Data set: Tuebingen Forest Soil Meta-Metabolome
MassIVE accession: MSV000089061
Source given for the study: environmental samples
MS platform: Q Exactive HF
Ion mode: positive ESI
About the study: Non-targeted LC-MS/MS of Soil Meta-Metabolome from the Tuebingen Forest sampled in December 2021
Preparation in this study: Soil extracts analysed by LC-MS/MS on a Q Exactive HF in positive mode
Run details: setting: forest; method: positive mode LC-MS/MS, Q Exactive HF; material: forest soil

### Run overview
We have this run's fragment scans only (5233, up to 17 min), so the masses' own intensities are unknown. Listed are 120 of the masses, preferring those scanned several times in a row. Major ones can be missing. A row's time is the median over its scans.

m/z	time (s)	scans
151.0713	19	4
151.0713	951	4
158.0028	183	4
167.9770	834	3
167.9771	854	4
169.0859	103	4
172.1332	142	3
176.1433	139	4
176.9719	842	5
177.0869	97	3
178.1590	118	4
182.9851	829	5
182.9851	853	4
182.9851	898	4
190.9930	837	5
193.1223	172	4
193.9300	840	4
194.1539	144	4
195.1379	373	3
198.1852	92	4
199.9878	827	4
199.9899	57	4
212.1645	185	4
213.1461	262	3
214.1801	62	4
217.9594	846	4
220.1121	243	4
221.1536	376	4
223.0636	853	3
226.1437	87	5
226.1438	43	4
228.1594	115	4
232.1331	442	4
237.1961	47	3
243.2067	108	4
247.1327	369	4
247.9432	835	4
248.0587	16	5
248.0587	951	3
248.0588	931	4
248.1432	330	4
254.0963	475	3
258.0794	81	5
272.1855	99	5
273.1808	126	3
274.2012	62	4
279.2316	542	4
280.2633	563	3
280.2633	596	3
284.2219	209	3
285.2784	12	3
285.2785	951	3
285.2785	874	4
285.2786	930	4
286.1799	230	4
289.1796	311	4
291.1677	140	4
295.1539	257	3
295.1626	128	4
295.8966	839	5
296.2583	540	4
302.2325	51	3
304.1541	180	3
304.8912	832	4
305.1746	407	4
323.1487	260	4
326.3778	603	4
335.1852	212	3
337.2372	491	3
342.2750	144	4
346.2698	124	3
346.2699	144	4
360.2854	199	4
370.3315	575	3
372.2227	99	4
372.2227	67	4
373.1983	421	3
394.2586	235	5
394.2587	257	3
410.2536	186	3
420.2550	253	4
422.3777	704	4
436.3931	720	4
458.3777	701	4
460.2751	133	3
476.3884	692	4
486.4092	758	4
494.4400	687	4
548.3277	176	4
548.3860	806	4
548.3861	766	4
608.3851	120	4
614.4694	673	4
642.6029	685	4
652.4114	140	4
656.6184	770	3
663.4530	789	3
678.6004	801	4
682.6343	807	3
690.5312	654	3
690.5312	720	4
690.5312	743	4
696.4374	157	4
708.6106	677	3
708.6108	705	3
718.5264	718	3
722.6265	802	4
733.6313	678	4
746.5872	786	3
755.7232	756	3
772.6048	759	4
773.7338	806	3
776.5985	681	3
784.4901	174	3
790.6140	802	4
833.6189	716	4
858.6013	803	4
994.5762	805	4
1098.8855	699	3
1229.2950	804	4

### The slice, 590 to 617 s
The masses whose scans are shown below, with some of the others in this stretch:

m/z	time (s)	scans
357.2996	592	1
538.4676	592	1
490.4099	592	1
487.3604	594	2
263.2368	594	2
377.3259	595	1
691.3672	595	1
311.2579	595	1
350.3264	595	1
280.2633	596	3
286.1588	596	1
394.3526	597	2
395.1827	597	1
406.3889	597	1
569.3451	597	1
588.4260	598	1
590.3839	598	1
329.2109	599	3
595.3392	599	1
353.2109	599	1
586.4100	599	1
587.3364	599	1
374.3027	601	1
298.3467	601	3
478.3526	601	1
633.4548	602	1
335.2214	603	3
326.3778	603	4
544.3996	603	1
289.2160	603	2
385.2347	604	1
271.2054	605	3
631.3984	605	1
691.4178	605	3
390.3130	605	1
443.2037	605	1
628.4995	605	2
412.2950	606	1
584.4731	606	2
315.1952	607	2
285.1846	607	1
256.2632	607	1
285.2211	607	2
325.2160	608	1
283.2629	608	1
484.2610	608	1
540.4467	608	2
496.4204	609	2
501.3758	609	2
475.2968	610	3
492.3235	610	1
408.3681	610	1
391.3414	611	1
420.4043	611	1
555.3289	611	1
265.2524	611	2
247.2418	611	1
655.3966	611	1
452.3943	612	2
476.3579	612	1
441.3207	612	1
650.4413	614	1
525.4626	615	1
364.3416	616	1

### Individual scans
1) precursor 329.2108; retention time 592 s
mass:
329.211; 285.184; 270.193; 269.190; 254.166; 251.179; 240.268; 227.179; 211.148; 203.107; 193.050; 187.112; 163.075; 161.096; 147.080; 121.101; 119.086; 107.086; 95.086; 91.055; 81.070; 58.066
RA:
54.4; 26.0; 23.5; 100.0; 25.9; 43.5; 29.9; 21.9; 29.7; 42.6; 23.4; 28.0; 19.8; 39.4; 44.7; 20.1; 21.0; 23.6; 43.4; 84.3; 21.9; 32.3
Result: The ion is C21H29O3+.
Assigned peaks:
  m/z 329.211 C21H29O3+ precursor
  m/z 269.190 C19H25O+ (loss of C2H4O2)
  m/z 254.166 C18H22O+•
  m/z 251.179 C19H23+ (loss of C2H6O3)
  m/z 227.179 C17H23+
  m/z 211.148 C16H19+
  m/z 203.107 C13H15O2+
  m/z 187.112 C13H15O+
  m/z 163.075 C10H11O2+
  m/z 161.096 C11H13O+
  m/z 147.080 C10H11O+
  m/z 119.086 C9H11+
  m/z 107.086 C8H11+
  m/z 95.086 C7H11+
  m/z 91.055 C7H7+
  m/z 81.070 C6H9+

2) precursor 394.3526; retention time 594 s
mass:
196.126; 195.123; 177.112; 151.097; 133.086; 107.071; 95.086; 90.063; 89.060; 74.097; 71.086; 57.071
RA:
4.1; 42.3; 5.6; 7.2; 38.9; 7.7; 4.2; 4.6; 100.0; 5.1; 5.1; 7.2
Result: Likely formula C21H44O5 ([M+NH4]+, ion C21H48NO5+).
Candidates for C21H44O5 [M+NH4]+, with the chance of each:
  2-[2-[2-(2-tridecoxyethoxy)ethoxy]ethoxy]ethanol, CCCCCCCCCCCCCOCCOCCOCCOCCO (0.13)
  2-[2-[2-(2-tridecan-7-yloxyethoxy)ethoxy]ethoxy]ethanol, CCCCCCC(CCCCCC)OCCOCCOCCOCCO (0.06)
  CCCCCCCCCCCC(C)OCCOCCOCCOCCO (in silico) (0.04)
  not listed (0.77)
Assigned peaks:
  m/z 195.123 C8H19O5+
  m/z 151.097 C6H15O4+
  m/z 107.071 C4H11O3+
  m/z 95.086 C7H11+
  m/z 71.086 C5H11+
  m/z 57.071 C4H9+

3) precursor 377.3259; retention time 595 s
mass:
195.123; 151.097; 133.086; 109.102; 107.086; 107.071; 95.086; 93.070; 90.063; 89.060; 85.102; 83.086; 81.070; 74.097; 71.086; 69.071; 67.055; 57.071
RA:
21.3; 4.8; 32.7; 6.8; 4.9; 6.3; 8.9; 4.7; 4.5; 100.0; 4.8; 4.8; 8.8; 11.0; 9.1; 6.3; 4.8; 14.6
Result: Elutes with scan 2, and the two masses fit one molecule, C21H44O5, as [M+NH4]+ there and [M+H]+ here. Tentatively 2-[2-[2-(2-tridecoxyethoxy)ethoxy]ethoxy]ethanol, CCCCCCCCCCCCCOCCOCCOCCOCCO or a related isomer (C21H44O5, [M+H]+). Class: Organooxygen compounds.
Assigned peaks:
  m/z 195.123 C8H19O5+
  m/z 151.097 C6H15O4+
  m/z 109.102 C8H13+
  m/z 107.086 C8H11+
  m/z 107.071 C4H11O3+
  m/z 95.086 C7H11+
  m/z 93.070 C7H9+
  m/z 85.102 C6H13+
  m/z 83.086 C6H11+
  m/z 81.070 C6H9+
  m/z 71.086 C5H11+
  m/z 69.071 C5H9+
  m/z 67.055 C5H7+
  m/z 57.071 C4H9+

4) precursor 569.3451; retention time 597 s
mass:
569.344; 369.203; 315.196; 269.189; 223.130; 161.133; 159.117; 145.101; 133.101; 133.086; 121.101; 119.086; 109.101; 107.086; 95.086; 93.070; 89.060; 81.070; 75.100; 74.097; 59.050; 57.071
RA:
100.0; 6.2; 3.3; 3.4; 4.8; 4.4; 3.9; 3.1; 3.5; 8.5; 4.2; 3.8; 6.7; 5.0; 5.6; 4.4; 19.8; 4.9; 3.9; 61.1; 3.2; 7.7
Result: Best ion formula, uncertain: C32H50NaO7+. This ion alone may not settle the call.

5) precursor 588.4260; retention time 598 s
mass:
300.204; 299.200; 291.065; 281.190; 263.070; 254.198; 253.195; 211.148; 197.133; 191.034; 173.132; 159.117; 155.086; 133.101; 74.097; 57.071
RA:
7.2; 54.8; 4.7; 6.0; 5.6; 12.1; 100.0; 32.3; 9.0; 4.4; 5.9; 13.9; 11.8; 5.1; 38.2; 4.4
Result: Best ion formula, uncertain: C35H58NO6+.
Assigned peaks:
  m/z 299.200 C20H27O2+
  m/z 281.190 C20H25O+
  m/z 263.070 C17H11O3+
  m/z 253.195 C19H25+
  m/z 211.148 C16H19+
  m/z 197.133 C15H17+
  m/z 191.034 C10H7O4+
  m/z 173.132 C13H17+
  m/z 155.086 C12H11+
  m/z 74.097 C4H12N+
  m/z 57.071 C4H9+

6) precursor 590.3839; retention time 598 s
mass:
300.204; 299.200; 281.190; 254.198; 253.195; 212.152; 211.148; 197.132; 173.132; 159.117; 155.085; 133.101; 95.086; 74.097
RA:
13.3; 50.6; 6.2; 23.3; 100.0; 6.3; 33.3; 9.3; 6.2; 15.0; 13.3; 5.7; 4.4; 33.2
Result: By mass alone: 173.132 C13H17+, 155.085 C12H11+, 74.097 C4H12N+.

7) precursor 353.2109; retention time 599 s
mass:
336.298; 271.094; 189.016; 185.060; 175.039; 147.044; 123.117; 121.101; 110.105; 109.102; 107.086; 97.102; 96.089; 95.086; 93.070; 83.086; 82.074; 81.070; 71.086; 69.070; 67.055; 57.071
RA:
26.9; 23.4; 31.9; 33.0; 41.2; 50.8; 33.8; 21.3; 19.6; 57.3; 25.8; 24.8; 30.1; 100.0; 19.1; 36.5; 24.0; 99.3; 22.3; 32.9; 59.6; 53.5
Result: By mass alone: 123.117 C9H15+, 109.102 C8H13+, 107.086 C8H11+, 97.102 C7H13+, 95.086 C7H11+, 93.070 C7H9+, 83.086 C6H11+, 81.070 C6H9+, 71.086 C5H11+.

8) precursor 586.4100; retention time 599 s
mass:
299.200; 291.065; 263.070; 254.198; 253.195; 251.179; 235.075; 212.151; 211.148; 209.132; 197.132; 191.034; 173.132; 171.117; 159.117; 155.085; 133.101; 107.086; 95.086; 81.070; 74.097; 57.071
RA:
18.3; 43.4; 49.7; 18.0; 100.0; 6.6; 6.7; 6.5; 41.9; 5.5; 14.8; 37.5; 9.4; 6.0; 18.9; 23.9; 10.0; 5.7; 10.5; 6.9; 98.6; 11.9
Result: Best ion formula, uncertain: C35H56NO6+.
Assigned peaks:
  m/z 299.200 C20H27O2+
  m/z 263.070 C17H11O3+
  m/z 253.195 C19H25+
  m/z 235.075 C16H11O2+
  m/z 211.148 C16H19+
  m/z 209.132 C16H17+
  m/z 197.132 C15H17+
  m/z 191.034 C10H7O4+
  m/z 173.132 C13H17+
  m/z 171.117 C13H15+
  m/z 155.085 C12H11+
  m/z 107.086 C8H11+
  m/z 95.086 C7H11+
  m/z 81.070 C6H9+
  m/z 57.071 C4H9+

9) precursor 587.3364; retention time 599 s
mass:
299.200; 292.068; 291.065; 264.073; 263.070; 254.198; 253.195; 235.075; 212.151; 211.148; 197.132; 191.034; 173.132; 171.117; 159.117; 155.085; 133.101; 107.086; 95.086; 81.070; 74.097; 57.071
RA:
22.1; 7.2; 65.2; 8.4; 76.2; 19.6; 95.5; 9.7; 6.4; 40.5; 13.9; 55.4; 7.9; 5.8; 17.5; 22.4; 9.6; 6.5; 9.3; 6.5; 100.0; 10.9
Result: By mass alone: 173.132 C13H17+, 171.117 C13H15+, 155.085 C12H11+, 107.086 C8H11+, 95.086 C7H11+, 81.070 C6H9+, 74.097 C4H12N+.

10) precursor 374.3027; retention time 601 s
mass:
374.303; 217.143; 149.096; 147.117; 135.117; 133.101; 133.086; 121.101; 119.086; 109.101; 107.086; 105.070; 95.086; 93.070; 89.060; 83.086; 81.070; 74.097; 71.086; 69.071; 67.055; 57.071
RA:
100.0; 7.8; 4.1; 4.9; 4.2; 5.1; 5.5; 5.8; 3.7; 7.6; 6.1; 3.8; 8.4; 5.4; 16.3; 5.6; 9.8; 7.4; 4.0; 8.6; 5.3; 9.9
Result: The ion is C22H41NNaO2+. This ion alone may not settle the call.
Assigned peaks:
  m/z 374.303 C22H41NNaO2+ precursor
  m/z 149.096 C10H13O+
  m/z 135.117 C10H15+
  m/z 119.086 C9H11+
  m/z 109.101 C8H13+
  m/z 107.086 C8H11+
  m/z 105.070 C8H9+
  m/z 95.086 C7H11+
  m/z 93.070 C7H9+
  m/z 83.086 C6H11+
  m/z 81.070 C6H9+
  m/z 74.097 C4H12N+
  m/z 71.086 C5H11+
  m/z 69.071 C5H9+
  m/z 67.055 C5H7+
  m/z 57.071 C4H9+

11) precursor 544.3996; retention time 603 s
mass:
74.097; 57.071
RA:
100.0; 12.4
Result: Best ion formula, uncertain: C33H54NO5+.
Assigned peaks:
  m/z 74.097 C4H12N+
  m/z 57.071 C4H9+

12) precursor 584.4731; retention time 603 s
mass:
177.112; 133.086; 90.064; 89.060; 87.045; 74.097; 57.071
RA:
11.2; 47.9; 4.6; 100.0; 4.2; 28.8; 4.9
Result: The ion is C30H66NO9+. Class: Organooxygen compounds.
Assigned peaks:
  m/z 177.112 C8H17O4+
  m/z 89.060 C4H9O2+
  m/z 87.045 C4H7O2+
  m/z 57.071 C4H9+

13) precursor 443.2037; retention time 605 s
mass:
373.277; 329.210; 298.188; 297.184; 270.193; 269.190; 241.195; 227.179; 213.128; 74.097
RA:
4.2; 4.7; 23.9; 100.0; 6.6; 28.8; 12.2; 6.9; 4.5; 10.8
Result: Best ion formula, uncertain: C23H32NaO7+.
Assigned peaks:
  m/z 329.210 C19H30NaO3+
  m/z 297.184 C20H25O2+
  m/z 269.190 C19H25O+
  m/z 241.195 C18H25+
  m/z 227.179 C17H23+
  m/z 213.128 C15H17O+

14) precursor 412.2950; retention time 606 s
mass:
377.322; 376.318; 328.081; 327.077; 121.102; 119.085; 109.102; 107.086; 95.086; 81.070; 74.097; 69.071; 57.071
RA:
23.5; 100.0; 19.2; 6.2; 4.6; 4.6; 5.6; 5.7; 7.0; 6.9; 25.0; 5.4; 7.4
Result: Losses from the precursor: HCl to 376.318. By mass alone: 109.102 C8H13+, 107.086 C8H11+, 95.086 C7H11+, 81.070 C6H9+, 74.097 C4H12N+.

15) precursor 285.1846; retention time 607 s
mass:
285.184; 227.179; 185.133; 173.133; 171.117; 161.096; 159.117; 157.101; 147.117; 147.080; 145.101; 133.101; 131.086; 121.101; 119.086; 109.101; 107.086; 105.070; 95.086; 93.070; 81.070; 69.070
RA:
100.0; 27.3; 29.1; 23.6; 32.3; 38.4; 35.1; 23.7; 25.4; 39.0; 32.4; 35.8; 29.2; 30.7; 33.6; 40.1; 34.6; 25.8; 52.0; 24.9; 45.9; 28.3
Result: The ion is C19H25O2+. Possibly formed in the source.
Assigned peaks:
  m/z 285.184 C19H25O2+ precursor
  m/z 227.179 C17H23+ (loss of C2H2O2)
  m/z 185.133 C14H17+
  m/z 173.133 C13H17+
  m/z 171.117 C13H15+
  m/z 161.096 C11H13O+
  m/z 157.101 C12H13+
  m/z 147.080 C10H11O+
  m/z 119.086 C9H11+
  m/z 109.101 C8H13+
  m/z 107.086 C8H11+
  m/z 105.070 C8H9+
  m/z 95.086 C7H11+
  m/z 93.070 C7H9+
  m/z 81.070 C6H9+
  m/z 69.070 C5H9+

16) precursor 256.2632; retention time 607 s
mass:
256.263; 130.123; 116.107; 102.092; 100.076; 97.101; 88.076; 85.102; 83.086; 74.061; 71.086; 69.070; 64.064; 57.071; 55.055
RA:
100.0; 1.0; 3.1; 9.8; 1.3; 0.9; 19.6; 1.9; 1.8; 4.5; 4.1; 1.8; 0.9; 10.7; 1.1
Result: C16H33NO, seen as [M+H]+. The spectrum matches Palmitamide, CCCCCCCCCCCCCCCC(N)=O (MSI level 2). Branching and double-bond position are not determined by this spectrum.
Assigned peaks:
  m/z 256.263 C16H34NO+ precursor
  m/z 130.123 C7H16NO+
  m/z 116.107 C6H14NO+
  m/z 102.092 C5H12NO+
  m/z 100.076 C5H10NO+
  m/z 97.101 C7H13+
  m/z 88.076 C4H10NO+
  m/z 85.102 C6H13+
  m/z 83.086 C6H11+
  m/z 74.061 C3H8NO+
  m/z 71.086 C5H11+
  m/z 69.070 C5H9+
  m/z 57.071 C4H9+
  m/z 55.055 C4H7+

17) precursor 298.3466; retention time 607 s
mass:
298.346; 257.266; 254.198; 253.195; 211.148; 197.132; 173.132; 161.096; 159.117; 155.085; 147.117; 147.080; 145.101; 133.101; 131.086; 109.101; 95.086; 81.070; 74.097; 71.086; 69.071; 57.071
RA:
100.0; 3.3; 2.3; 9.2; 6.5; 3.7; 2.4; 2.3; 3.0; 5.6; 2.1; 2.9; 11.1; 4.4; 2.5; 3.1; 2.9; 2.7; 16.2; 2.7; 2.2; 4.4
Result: The ion is C20H44N+.

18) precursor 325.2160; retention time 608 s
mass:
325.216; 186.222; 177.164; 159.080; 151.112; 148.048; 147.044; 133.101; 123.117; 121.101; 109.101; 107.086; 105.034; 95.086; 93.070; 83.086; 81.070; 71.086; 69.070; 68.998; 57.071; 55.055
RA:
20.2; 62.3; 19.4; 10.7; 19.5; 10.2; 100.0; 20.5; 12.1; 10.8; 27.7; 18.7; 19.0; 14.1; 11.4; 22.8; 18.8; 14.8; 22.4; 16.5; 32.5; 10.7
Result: Best ion formula, uncertain: C22H29O2+.
Assigned peaks:
  m/z 325.216 C22H29O2+ precursor
  m/z 177.164 C13H21+
  m/z 159.080 C11H11O+
  m/z 151.112 C10H15O+
  m/z 147.044 C9H7O2+
  m/z 123.117 C9H15+
  m/z 109.101 C8H13+
  m/z 107.086 C8H11+
  m/z 105.034 C7H5O+
  m/z 95.086 C7H11+
  m/z 93.070 C7H9+
  m/z 83.086 C6H11+
  m/z 81.070 C6H9+
  m/z 71.086 C5H11+
  m/z 69.070 C5H9+
  m/z 68.998 C3HO2+
  m/z 57.071 C4H9+
  m/z 55.055 C4H7+

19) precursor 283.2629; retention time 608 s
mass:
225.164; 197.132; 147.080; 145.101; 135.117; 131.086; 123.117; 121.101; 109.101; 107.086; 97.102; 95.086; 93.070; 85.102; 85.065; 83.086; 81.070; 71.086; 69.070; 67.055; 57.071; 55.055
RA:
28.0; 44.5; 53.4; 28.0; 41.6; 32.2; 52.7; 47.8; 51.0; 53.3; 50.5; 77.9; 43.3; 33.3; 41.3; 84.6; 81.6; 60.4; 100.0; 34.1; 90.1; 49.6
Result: Likely formula C18H34O2 ([M+H]+, ion C18H35O2+).
Assigned peaks:
  m/z 135.117 C10H15+
  m/z 123.117 C9H15+
  m/z 109.101 C8H13+
  m/z 107.086 C8H11+
  m/z 97.102 C7H13+
  m/z 95.086 C7H11+
  m/z 93.070 C7H9+
  m/z 85.102 C6H13+
  m/z 85.065 C5H9O+
  m/z 83.086 C6H11+
  m/z 81.070 C6H9+
  m/z 71.086 C5H11+
  m/z 69.070 C5H9+
  m/z 67.055 C5H7+
  m/z 57.071 C4H9+
  m/z 55.055 C4H7+

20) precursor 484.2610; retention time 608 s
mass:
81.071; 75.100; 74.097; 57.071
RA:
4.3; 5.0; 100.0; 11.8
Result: Candidate ion formulas, none certain: C28H39NO4P+, score 0.42. By mass alone: 74.097 C4H12N+.

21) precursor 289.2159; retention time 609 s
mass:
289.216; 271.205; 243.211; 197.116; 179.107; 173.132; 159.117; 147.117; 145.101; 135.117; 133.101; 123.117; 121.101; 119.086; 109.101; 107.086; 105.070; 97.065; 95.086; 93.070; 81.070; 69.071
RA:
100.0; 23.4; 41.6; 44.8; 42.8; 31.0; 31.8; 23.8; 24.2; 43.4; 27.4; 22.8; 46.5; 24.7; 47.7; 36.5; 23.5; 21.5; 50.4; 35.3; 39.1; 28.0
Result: The ion is C19H29O2+.
Assigned peaks:
  m/z 289.216 C19H29O2+ precursor
  m/z 271.205 C19H27O+ (loss of H2O)
  m/z 243.211 C18H27+ (loss of CH2O2)
  m/z 179.107 C11H15O2+
  m/z 173.132 C13H17+
  m/z 135.117 C10H15+
  m/z 123.117 C9H15+
  m/z 119.086 C9H11+
  m/z 109.101 C8H13+
  m/z 107.086 C8H11+
  m/z 105.070 C8H9+
  m/z 97.065 C6H9O+
  m/z 95.086 C7H11+
  m/z 93.070 C7H9+
  m/z 81.070 C6H9+
  m/z 69.071 C5H9+

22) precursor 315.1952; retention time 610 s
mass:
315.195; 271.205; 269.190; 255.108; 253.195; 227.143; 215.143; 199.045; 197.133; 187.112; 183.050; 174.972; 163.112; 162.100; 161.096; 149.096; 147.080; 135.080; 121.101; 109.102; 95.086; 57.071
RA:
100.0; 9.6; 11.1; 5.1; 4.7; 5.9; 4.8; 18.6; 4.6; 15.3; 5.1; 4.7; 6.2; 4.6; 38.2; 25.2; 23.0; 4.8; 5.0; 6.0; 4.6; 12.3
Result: The ion is C20H27O3+.
Assigned peaks:
  m/z 315.195 C20H27O3+ precursor
  m/z 271.205 C19H27O+ (loss of CO2)
  m/z 269.190 C19H25O+ (loss of CH2O2)
  m/z 253.195 C19H25+ (loss of CH2O3)
  m/z 227.143 C16H19O+ (loss of C4H8O2)
  m/z 215.143 C15H19O+
  m/z 197.133 C15H17+
  m/z 187.112 C13H15O+
  m/z 163.112 C11H15O+
  m/z 161.096 C11H13O+
  m/z 149.096 C10H13O+
  m/z 147.080 C10H11O+
  m/z 135.080 C9H11O+
  m/z 109.102 C8H13+
  m/z 95.086 C7H11+
  m/z 57.071 C4H9+

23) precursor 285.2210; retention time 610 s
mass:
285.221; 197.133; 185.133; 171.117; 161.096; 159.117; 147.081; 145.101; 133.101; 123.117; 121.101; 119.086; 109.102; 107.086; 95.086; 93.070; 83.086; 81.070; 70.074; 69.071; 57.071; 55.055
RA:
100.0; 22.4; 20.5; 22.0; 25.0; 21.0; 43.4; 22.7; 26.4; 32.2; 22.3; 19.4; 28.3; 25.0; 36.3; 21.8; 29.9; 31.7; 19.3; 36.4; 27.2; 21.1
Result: The ion is C20H29O+.
Assigned peaks:
  m/z 285.221 C20H29O+ precursor
  m/z 197.133 C15H17+ (loss of C5H12O)
  m/z 185.133 C14H17+
  m/z 171.117 C13H15+
  m/z 161.096 C11H13O+
  m/z 147.081 C10H11O+
  m/z 123.117 C9H15+
  m/z 119.086 C9H11+
  m/z 109.102 C8H13+
  m/z 107.086 C8H11+
  m/z 95.086 C7H11+
  m/z 93.070 C7H9+
  m/z 83.086 C6H11+
  m/z 81.070 C6H9+
  m/z 69.071 C5H9+
  m/z 57.071 C4H9+
  m/z 55.055 C4H7+

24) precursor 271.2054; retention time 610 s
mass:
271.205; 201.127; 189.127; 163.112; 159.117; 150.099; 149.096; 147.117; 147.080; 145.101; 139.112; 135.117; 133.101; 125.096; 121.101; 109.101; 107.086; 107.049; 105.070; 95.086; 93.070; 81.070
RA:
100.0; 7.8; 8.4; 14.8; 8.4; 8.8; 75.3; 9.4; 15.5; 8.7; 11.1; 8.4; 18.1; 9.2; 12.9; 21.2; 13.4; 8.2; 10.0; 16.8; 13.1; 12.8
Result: The ion is C19H27O+.
Assigned peaks:
  m/z 271.205 C19H27O+ precursor
  m/z 201.127 C14H17O+ (loss of C5H10)
  m/z 189.127 C13H17O+ (loss of C6H10)
  m/z 163.112 C11H15O+
  m/z 149.096 C10H13O+
  m/z 147.080 C10H11O+
  m/z 139.112 C9H15O+
  m/z 135.117 C10H15+
  m/z 125.096 C8H13O+
  m/z 109.101 C8H13+
  m/z 107.086 C8H11+
  m/z 107.049 C7H7O+
  m/z 105.070 C8H9+
  m/z 95.086 C7H11+
  m/z 93.070 C7H9+
  m/z 81.070 C6H9+

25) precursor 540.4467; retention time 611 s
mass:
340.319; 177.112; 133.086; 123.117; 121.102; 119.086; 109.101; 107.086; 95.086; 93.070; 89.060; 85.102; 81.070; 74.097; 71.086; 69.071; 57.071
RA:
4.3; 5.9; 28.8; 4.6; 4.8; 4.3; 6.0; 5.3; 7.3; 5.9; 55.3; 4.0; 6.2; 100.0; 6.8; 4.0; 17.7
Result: The ion is C28H62NO8+. Class: Organooxygen compounds.
Assigned peaks:
  m/z 123.117 C9H15+
  m/z 119.086 C9H11+
  m/z 109.101 C8H13+
  m/z 107.086 C8H11+
  m/z 95.086 C7H11+
  m/z 93.070 C7H9+
  m/z 85.102 C6H13+
  m/z 81.070 C6H9+
  m/z 71.086 C5H11+
  m/z 69.071 C5H9+
  m/z 57.071 C4H9+

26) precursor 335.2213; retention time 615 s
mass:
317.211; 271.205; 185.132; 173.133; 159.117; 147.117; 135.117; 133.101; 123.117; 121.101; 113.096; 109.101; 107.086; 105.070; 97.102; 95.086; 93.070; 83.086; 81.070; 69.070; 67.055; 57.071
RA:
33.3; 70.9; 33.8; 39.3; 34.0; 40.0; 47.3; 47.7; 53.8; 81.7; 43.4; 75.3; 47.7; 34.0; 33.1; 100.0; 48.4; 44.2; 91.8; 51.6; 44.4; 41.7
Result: Likely formula C20H30O4 ([M+H]+, ion C20H31O4+).
Candidates for C20H30O4 [M+H]+, with the chance of each:
  CC1(C(=O)O)CCCC2(C)C3CCC4CC3(CCC12)CC4C(=O)O (0.20)
  C=CC1(C)CC(O)C2(CCC3C(C)(C(=O)O)CCCC3(C)C2=O)C1 (0.04)
  Agathic acid, C=C1CCC2C(C)(C(=O)O)CCCC2(C)C1CCC(C)=CC(=O)O (0.04)
  CC12CCC3C(CCC4C(C)(C(=O)O)CCCC34C)(C1)OC(=O)C2 (0.03)
  not listed (0.69)
Assigned peaks:
  m/z 317.211 C20H29O3+ (loss of H2O)
  m/z 173.133 C13H17+
  m/z 135.117 C10H15+
  m/z 123.117 C9H15+
  m/z 113.096 C7H13O+
  m/z 109.101 C8H13+
  m/z 107.086 C8H11+
  m/z 105.070 C8H9+
  m/z 97.102 C7H13+
  m/z 95.086 C7H11+
  m/z 93.070 C7H9+
  m/z 83.086 C6H11+
  m/z 81.070 C6H9+
  m/z 69.070 C5H9+
  m/z 67.055 C5H7+
  m/z 57.071 C4H9+

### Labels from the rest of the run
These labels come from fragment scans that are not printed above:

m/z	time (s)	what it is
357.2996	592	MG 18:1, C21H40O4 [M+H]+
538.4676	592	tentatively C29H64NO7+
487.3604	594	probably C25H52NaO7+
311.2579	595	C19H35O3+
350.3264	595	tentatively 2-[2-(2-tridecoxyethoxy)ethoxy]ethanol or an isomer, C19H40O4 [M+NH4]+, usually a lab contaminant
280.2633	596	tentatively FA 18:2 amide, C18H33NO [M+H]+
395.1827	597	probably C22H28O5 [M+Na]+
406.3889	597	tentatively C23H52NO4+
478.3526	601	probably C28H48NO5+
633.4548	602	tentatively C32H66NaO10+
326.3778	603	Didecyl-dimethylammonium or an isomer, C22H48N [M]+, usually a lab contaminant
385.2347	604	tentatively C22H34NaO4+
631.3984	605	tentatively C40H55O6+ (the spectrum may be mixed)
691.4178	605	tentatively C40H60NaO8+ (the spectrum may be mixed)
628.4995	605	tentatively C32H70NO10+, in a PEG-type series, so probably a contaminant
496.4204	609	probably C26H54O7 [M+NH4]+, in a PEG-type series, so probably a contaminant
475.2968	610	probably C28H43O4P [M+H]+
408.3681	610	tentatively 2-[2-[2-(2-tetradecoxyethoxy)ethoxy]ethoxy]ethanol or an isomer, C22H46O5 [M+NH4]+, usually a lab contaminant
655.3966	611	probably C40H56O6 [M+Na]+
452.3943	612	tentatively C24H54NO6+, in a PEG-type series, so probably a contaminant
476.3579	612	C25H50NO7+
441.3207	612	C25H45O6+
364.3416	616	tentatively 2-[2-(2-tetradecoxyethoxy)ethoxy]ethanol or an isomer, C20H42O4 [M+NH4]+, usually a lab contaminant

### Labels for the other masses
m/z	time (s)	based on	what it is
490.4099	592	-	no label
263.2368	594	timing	probably [M+H-NH3]+ of the molecule that gives 280.2633 (tentatively FA 18:2 amide)
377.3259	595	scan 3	tentatively 2-[2-[2-(2-tridecoxyethoxy)ethoxy]ethoxy]ethanol or an isomer, C21H44O5 [M+H]+, usually a lab contaminant
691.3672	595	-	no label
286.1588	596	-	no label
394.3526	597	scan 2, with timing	probably [M+NH4]+ of the molecule that gives 377.3259 (C21H44O5), usually a lab contaminant
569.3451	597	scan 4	tentatively C32H50NaO7+
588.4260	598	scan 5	tentatively C35H58NO6+
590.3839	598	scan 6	no label
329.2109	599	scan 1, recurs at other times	C21H29O3+ (perhaps background, or a peak's tail)
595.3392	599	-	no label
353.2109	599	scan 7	no label
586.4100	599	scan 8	tentatively C35H56NO6+
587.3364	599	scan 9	no label
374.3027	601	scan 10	probably C22H41NNaO2+
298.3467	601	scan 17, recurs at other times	probably C20H44N+ (perhaps background, or a peak's tail)
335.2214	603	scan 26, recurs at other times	probably C20H30O4 [M+H]+ (perhaps background, or a peak's tail)
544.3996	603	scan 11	tentatively C33H54NO5+
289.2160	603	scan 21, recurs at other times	C19H29O2+ (perhaps background, or a peak's tail)
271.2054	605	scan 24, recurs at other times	C19H27O+ (perhaps background, or a peak's tail)
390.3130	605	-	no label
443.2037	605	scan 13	tentatively C23H32NaO7+
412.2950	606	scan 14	no label
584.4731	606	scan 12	C30H66NO9+, in a PEG-type series, so probably a contaminant
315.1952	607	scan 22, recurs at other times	C20H27O3+ (perhaps background, or a peak's tail)
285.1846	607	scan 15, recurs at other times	C19H25O2+ (perhaps background, or a peak's tail)
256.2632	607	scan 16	putatively Palmitamide or an isomer, C16H33NO [M+H]+, usually a lab contaminant
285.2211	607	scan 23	C20H29O+
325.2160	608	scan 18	tentatively C22H29O2+
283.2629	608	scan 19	probably C18H34O2 [M+H]+
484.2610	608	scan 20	no label
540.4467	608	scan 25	C28H62NO8+, in a PEG-type series, so probably a contaminant
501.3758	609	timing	probably [M+Na]+ of the molecule that gives 496.4204 (C26H54O7), in a PEG-type series, so probably a contaminant
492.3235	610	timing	probably [M+NH4]+ of the molecule that gives 475.2968 (C28H43O4P)
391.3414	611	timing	probably [M+H]+ of the molecule that gives 408.3681 (C22H46O5), usually a lab contaminant
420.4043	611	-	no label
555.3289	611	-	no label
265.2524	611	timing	probably [M+H-H2O]+ of the molecule that gives 283.2629 (C18H34O2)
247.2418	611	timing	probably [M+H-2H2O]+ of the molecule that gives 283.2629 (C18H34O2)
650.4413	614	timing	probably [M+NH4]+ of the molecule that gives 655.3966 (C40H56O6)
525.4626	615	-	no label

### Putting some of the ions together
- At 595 s, 2 masses probably come from one molecule, tentatively 2-[2-[2-(2-tridecoxyethoxy)ethoxy]ethoxy]ethanol or an isomer (C21H44O5), usually a lab contaminant: 377.3259 [M+H]+ and 394.3526 [M+NH4]+.
- At 596 s, 2 masses probably come from one molecule, tentatively FA 18:2 amide (C18H33NO): 280.2633 [M+H]+ and 263.2368 [M+H-NH3]+.
- At 608 s, 3 masses probably come from one molecule, C18H34O2: 283.2629 [M+H]+, 265.2524 [M+H-H2O]+ and 247.2418 [M+H-2H2O]+.
- At 609 s, 2 masses probably come from one molecule, C26H54O7, in a PEG-type series, so probably a contaminant: 496.4204 [M+NH4]+ and 501.3758 [M+Na]+.
- At 610 s, 2 masses probably come from one molecule, C28H43O4P: 475.2968 [M+H]+ and 492.3235 [M+NH4]+.
- At 610 s, 2 masses probably come from one molecule, tentatively 2-[2-[2-(2-tetradecoxyethoxy)ethoxy]ethoxy]ethanol or an isomer (C22H46O5), usually a lab contaminant: 408.3681 [M+NH4]+ and 391.3414 [M+H]+.
- At 611 s, 2 masses probably come from one molecule, C40H56O6: 655.3966 [M+Na]+ and 650.4413 [M+NH4]+.